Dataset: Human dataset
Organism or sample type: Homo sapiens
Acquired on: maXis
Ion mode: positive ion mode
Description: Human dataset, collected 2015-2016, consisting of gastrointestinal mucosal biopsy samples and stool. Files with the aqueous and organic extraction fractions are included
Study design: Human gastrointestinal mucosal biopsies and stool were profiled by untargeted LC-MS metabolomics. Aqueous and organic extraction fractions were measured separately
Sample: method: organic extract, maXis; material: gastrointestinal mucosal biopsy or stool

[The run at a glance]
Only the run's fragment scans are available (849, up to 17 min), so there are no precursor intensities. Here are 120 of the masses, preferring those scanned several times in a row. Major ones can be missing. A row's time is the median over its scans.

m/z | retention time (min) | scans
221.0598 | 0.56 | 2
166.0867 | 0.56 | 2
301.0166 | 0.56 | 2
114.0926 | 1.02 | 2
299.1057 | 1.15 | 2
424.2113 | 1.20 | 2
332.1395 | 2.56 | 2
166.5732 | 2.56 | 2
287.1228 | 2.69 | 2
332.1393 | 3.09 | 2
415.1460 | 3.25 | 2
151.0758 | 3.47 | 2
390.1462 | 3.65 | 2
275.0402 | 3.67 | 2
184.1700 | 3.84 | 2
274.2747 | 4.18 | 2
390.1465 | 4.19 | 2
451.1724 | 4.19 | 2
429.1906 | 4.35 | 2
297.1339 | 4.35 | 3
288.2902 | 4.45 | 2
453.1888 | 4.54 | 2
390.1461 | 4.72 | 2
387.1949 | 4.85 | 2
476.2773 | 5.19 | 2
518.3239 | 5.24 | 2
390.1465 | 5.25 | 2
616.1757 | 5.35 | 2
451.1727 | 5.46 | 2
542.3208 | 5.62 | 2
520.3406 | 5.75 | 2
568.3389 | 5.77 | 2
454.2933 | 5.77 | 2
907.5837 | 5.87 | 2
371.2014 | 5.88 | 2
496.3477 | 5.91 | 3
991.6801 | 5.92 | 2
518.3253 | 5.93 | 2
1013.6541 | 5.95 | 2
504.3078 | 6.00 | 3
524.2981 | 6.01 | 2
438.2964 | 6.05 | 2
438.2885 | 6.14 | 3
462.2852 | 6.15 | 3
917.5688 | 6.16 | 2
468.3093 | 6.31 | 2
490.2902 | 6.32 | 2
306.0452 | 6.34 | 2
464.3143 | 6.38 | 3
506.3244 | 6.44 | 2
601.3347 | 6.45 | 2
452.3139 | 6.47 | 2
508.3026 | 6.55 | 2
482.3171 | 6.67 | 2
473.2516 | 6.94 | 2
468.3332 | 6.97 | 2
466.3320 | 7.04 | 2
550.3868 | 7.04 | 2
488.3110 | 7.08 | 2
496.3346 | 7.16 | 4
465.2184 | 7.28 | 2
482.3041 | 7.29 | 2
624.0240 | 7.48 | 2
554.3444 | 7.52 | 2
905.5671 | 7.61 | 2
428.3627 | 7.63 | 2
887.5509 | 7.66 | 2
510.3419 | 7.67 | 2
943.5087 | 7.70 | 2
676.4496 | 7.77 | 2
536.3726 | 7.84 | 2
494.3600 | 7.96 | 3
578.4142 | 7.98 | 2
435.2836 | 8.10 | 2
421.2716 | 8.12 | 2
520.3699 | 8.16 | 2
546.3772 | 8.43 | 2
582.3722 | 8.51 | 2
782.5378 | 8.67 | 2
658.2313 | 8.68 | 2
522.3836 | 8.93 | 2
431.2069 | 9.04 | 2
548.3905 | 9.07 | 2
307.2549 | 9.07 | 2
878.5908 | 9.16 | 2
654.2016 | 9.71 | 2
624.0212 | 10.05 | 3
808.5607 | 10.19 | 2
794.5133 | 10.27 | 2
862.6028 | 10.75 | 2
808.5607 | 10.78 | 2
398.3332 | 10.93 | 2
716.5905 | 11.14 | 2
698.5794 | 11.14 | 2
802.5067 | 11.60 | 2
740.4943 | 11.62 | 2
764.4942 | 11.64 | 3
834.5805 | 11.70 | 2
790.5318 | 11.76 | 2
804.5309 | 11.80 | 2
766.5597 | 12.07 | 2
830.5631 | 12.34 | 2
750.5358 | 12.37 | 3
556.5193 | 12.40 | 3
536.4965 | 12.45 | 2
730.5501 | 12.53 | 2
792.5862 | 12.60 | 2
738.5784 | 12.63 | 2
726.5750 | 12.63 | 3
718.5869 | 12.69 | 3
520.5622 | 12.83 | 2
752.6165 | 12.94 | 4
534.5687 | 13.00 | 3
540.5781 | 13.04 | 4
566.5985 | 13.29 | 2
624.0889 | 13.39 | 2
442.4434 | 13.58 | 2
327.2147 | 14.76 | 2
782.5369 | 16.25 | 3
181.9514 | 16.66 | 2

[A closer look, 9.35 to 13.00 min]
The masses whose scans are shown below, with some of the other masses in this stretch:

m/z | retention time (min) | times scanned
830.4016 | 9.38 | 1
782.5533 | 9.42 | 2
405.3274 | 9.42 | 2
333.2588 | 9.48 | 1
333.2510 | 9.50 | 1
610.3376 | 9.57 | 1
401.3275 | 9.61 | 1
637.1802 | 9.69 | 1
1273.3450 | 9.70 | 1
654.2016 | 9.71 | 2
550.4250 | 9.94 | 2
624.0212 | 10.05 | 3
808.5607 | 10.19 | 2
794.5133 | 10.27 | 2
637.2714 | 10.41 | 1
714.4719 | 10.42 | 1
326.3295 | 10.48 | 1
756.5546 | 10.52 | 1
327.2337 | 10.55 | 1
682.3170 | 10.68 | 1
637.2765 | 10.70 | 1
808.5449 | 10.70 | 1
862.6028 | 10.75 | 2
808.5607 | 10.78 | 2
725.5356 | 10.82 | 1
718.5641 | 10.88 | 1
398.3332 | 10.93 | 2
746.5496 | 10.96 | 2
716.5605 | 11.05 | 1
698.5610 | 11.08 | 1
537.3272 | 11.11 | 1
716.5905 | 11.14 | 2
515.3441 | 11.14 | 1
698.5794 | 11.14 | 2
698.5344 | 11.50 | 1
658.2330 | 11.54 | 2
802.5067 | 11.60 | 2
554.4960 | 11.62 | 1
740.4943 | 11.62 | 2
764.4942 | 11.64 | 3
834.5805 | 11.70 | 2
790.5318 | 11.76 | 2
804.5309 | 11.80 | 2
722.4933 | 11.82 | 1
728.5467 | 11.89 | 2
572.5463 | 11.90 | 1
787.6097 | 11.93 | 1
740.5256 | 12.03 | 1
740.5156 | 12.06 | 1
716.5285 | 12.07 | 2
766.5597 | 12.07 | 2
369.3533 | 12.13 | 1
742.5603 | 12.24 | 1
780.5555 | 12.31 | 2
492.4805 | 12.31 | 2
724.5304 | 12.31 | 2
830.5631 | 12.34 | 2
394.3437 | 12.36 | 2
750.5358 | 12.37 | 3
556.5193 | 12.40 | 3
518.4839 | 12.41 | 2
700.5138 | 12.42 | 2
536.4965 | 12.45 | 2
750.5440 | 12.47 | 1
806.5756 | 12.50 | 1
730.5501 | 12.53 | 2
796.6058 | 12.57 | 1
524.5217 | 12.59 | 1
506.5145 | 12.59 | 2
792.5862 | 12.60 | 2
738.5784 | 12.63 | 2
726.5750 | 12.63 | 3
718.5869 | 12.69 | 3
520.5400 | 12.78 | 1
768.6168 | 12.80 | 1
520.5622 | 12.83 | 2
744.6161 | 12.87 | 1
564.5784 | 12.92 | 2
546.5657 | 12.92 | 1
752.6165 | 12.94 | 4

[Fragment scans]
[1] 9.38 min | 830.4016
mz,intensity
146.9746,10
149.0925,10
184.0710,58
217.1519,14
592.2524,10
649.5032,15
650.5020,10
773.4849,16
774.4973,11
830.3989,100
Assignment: No formula scored well. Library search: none.

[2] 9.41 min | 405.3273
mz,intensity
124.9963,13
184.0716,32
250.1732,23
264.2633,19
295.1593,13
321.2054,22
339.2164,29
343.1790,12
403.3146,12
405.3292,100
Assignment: No formula scored well. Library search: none.

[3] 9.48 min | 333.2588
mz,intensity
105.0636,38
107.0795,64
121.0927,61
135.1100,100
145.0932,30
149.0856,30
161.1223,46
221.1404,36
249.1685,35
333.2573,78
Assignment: No formula scored well. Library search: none.

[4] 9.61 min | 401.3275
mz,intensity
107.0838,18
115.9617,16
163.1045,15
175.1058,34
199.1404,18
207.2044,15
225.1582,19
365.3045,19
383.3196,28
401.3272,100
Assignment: Mass differences fit H2O to 383.3196, 2 H2O to 365.3045. No formula scored well. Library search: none.

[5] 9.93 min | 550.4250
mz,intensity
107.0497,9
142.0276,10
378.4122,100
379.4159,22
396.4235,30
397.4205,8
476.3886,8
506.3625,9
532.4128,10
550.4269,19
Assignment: Probably LPE O-24:1, C29H60NO6P, as [M+H]+. (p = 0.76).
Assigned peaks: m/z 550.4269 precursor; m/z 532.4128 C29H59NO5P+ loss of H2O; m/z 506.3625 C26H53NO6P+ loss of C3H8; m/z 476.3886 C26H55NO4P+ loss of C3H6O2; m/z 396.4235 C26H54NO+; m/z 378.4122 C26H52N+; m/z 107.0497 C7H7O+

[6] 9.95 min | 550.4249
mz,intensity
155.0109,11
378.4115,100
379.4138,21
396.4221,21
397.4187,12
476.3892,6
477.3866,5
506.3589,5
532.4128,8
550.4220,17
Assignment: Ion C29H61NO6P+, likely [M+H]+ of C29H60NO6P; structure open. (p = 0.88). Likely class: Glycerophospholipids.
Assigned peaks: m/z 550.4220 precursor; m/z 532.4128 C29H59NO5P+ loss of H2O; m/z 506.3589 C26H53NO6P+ loss of C3H8; m/z 476.3892 C26H55NO4P+ loss of C3H6O2; m/z 396.4221 C26H54NO+; m/z 378.4115 C26H52N+; m/z 155.0109 C3H8O5P+

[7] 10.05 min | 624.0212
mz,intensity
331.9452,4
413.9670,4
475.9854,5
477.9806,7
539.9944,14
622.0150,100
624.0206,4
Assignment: Likely inorganic or metal-containing ion. (p = 0.80)

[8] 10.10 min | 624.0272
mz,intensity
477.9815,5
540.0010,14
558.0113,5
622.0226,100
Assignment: Likely inorganic or metal-containing ion. A better scan would help confirm this. (p = 0.78)

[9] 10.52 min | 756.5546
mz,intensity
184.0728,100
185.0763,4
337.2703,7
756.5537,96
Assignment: Lipid: PC 34:3 (C42H78NO8P, [M+H]+).
Assigned peaks: m/z 756.5537 precursor; m/z 337.2703 C21H37O3+; m/z 184.0728 C5H15NO4P+

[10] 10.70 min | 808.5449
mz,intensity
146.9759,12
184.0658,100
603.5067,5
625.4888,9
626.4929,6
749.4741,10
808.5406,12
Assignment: Ion formula probably C43H80NNaO9P+. This ion alone may not settle the call. (p = 0.54).
Assigned peaks: m/z 808.5406 precursor; m/z 749.4741 C40H71NaO9P+ loss of C3H9N

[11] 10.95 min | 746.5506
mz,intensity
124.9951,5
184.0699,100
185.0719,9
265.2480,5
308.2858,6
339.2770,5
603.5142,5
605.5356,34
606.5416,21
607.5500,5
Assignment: Ion formula probably C44H77NO6P+. A better scan would help confirm this. Some main peaks are unassigned, so the spectrum may be mixed.

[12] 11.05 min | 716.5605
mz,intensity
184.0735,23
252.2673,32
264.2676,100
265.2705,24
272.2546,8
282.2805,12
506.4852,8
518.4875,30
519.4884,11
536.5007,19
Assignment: Ion C40H78NO9+, likely [M+H]+ of C40H77NO9; structure open. (p = 0.99). Likely class: Sphingolipids.
Assigned peaks: m/z 536.5007 C34H66NO3+; m/z 282.2805 C18H36NO+; m/z 264.2676 C18H34N+; m/z 252.2673 C17H34N+

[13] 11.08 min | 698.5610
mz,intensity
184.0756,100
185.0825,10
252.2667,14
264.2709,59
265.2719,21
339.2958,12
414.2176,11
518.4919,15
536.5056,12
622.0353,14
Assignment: hexosylceramide; HexCer 18:1;O2/16:1; C40H75NO8; [M+H]+. Double-bond positions are not determined.
Assigned peaks: m/z 536.5056 C34H66NO3+; m/z 518.4919 C34H64NO2+; m/z 264.2709 C18H34N+; m/z 252.2667 C17H34N+; m/z 185.0825 C9H13O4+

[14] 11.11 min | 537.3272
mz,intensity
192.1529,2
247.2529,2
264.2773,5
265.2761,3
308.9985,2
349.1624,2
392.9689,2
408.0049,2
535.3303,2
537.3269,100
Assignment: No formula scored well. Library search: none.

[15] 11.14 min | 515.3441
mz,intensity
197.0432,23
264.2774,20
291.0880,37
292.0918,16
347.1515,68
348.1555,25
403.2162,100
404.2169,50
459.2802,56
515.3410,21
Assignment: Mass differences fit C4H8 to 459.2802. No formula scored well. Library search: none.

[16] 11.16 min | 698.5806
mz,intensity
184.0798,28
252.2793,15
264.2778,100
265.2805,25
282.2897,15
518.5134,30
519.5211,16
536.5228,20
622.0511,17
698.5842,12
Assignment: Mass differences fit C6H10O5 to 536.5228, C6H12O6 to 518.5134. No formula scored well. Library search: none.

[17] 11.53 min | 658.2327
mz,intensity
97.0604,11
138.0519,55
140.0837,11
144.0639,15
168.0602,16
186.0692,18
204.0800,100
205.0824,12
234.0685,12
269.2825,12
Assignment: Ion formula probably C29H40NO16+. (p = 0.52).
Assigned peaks: m/z 204.0800 C15H10N+; m/z 144.0639 C6H10NO3+

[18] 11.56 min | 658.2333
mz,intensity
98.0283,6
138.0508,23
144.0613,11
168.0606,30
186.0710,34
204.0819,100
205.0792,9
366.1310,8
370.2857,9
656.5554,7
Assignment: The ion is C29H40NO16+. (p = 0.95).
Assigned peaks: m/z 204.0819 C15H10N+

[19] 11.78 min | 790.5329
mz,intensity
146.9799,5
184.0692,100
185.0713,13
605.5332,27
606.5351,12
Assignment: Ion formula probably C45H77NO8P+. A better scan would help confirm this.

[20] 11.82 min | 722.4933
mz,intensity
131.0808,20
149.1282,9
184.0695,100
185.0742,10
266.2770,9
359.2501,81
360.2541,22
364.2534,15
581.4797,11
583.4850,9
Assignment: Ion formula probably C37H73NO10P+. The call may need more than this one scan.

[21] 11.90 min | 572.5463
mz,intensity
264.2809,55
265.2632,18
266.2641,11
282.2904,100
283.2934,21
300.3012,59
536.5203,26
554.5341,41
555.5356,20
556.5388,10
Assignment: Mass differences fit H2O to 554.5341. Formula candidates: C38H70NO2+ 0.63. If right, neutral C38H69NO2, [M+H]+. If C38H70NO2+: fragments: 554.5341 C38H68NO+, 536.5203 C38H66N+. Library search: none.

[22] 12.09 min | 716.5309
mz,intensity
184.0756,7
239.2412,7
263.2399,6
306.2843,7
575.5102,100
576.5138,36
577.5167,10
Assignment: The ion is C39H75NO8P+.

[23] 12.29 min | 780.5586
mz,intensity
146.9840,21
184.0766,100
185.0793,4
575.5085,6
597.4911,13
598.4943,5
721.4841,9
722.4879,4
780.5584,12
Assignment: Ion formula probably C42H80NNaO8P+. (p = 0.62). Likely class: Glycerophospholipids.
Assigned peaks: m/z 780.5584 precursor; m/z 721.4841 C39H71NaO8P+ loss of C3H9N; m/z 575.5085 C37H67O4+; m/z 184.0766 C12H10NO+; m/z 146.9840 C4H4O4P+

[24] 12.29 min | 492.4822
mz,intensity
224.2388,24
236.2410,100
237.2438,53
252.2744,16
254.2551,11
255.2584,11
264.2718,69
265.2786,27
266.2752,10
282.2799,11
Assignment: Ion formula probably C32H62NO2+. A better scan would help confirm this. Some main peaks are unassigned, so the spectrum may be mixed.

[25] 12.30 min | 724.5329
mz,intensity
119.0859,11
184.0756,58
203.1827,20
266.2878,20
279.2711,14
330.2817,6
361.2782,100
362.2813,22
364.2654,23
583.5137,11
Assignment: The ion is C41H75NO7P+. (p = 0.98). Likely class: Glycerophospholipids. A better scan would help confirm this.
Assigned peaks: m/z 583.5137 C39H67O3+; m/z 364.2654 C25H34NO+; m/z 330.2817 C22H36NO+; m/z 279.2711 C19H35O+; m/z 184.0756 C12H10NO+; m/z 119.0859 C9H11+

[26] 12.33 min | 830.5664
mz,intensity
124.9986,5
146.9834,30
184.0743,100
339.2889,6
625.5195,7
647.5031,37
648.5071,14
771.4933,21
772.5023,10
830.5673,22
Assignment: The ion is C46H82NNaO8P+. (p = 0.94). Likely class: Glycerophospholipids.
Assigned peaks: m/z 830.5673 precursor; m/z 771.4933 C43H73NaO8P+ loss of C3H9N

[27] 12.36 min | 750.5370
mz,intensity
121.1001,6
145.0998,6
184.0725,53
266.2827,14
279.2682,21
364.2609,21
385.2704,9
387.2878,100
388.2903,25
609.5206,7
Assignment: The ion is C43H77NO7P+. (p = 1.00). Likely class: Glycerophospholipids.
Assigned peaks: m/z 387.2878 C25H39O3+; m/z 279.2682 C19H35O+; m/z 266.2827 C18H36N+; m/z 184.0725 C5H15NO4P+; m/z 145.0998 C11H13+; m/z 121.1001 C9H13+

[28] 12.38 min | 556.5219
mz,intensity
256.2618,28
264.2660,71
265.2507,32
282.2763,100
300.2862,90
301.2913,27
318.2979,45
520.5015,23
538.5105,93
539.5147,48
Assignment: Mass differences fit H2O to 538.5105, 2 H2O to 520.5015. No formula scored well. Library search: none.

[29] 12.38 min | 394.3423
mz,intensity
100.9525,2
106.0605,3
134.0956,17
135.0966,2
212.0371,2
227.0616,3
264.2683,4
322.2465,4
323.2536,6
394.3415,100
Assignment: Formula candidates: C23H44N3O2+ 0.19. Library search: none.

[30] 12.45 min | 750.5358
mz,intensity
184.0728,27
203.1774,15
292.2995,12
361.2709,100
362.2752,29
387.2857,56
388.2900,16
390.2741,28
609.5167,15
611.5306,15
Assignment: The ion is C43H77NO7P+. (p = 1.00). Likely class: Glycerophospholipids.
Assigned peaks: m/z 390.2741 C20H41NO4P+; m/z 387.2857 C25H39O3+; m/z 361.2709 C23H37O3+; m/z 292.2995 C20H38N+; m/z 203.1774 C15H23+; m/z 184.0728 C5H15NO4P+

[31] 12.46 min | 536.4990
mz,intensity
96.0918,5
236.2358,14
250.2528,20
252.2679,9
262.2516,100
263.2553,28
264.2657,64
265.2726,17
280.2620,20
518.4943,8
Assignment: Ion formula probably C34H66NO3+. The call may need more than this one scan. (p = 0.73).
Assigned peaks: m/z 518.4943 C34H64NO2+ loss of H2O; m/z 280.2620 C18H34NO+; m/z 262.2516 C18H32N+; m/z 252.2679 C17H34N+; m/z 250.2528 C17H32N+; m/z 236.2358 C16H30N+

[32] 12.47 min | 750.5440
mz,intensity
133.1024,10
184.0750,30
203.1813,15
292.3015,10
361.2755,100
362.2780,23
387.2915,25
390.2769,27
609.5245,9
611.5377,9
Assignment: The ion is C43H77NO7P+. (p = 1.00). Likely class: Glycerophospholipids.
Assigned peaks: m/z 609.5245 C41H69O3+; m/z 387.2915 C25H39O3+; m/z 361.2755 C23H37O3+; m/z 292.3015 C20H38N+; m/z 203.1813 C15H23+; m/z 133.1024 C10H13+

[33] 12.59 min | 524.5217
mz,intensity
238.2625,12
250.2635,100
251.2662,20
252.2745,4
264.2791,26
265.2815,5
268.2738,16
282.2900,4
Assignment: Formula candidates: C37H66N+ 0.50. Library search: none.

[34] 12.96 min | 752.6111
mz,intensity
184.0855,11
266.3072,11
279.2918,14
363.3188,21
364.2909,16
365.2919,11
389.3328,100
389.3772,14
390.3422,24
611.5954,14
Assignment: Mass differences fit C2H8NO4P to 611.5954. No formula scored well. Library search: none.

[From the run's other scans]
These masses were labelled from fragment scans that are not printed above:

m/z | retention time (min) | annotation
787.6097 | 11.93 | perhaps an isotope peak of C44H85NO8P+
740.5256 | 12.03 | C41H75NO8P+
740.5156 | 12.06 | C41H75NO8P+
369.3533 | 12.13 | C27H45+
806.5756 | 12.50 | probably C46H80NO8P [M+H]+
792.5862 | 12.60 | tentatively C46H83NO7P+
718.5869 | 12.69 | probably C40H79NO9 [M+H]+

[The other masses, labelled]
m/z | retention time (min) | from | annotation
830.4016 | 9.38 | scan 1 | no label
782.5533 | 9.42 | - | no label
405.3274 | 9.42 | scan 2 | no label
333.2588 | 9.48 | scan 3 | no label
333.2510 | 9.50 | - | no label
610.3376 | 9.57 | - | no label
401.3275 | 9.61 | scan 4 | no label
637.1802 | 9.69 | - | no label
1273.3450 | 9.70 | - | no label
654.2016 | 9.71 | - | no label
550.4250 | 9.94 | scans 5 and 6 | likely LPE O-24:1, C29H60NO6P [M+H]+
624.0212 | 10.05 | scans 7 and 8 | probably an inorganic or metal-containing ion
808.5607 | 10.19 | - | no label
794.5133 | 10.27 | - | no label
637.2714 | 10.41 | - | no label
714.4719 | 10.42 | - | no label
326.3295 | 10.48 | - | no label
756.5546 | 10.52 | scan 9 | PC 34:3, C42H78NO8P [M+H]+
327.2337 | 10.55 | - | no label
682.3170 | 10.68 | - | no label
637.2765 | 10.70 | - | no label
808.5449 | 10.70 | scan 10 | tentatively C43H80NNaO9P+
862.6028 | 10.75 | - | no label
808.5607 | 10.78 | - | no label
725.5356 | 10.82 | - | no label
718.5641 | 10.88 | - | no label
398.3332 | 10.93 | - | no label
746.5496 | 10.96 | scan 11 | tentatively C44H77NO6P+ (the spectrum may be mixed)
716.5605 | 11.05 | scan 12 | probably C40H77NO9 [M+H]+
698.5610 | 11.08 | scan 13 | HexCer 18:1;O2/16:1, C40H75NO8 [M+H]+
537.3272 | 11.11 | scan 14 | no label
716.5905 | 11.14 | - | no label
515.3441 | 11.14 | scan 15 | no label
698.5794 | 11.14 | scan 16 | no label
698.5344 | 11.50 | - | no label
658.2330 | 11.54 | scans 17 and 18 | tentatively C29H40NO16+
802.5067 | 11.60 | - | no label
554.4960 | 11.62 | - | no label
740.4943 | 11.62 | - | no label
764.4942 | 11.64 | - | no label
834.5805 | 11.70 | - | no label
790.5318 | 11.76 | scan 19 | tentatively C45H77NO8P+
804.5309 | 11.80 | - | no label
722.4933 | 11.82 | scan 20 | tentatively C37H73NO10P+
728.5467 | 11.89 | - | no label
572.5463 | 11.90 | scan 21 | no label
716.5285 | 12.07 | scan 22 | probably C39H75NO8P+
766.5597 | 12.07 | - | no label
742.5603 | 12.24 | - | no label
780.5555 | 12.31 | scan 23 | tentatively C42H80NNaO8P+
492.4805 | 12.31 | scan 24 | tentatively C32H62NO2+ (the spectrum may be mixed)
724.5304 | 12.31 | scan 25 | probably C41H75NO7P+
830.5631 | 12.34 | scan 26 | C46H82NNaO8P+
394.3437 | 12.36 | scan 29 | no label
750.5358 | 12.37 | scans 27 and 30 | C43H77NO7P+
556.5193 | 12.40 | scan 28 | no label
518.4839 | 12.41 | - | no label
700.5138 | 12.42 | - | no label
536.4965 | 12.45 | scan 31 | tentatively C34H66NO3+
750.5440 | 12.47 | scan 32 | C43H77NO7P+
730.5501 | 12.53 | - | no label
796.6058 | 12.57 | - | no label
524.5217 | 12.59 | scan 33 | no label
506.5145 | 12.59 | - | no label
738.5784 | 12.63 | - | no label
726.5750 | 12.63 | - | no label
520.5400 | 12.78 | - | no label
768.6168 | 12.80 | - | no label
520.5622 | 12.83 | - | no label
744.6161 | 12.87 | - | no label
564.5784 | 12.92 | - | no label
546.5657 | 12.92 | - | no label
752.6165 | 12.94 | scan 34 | no label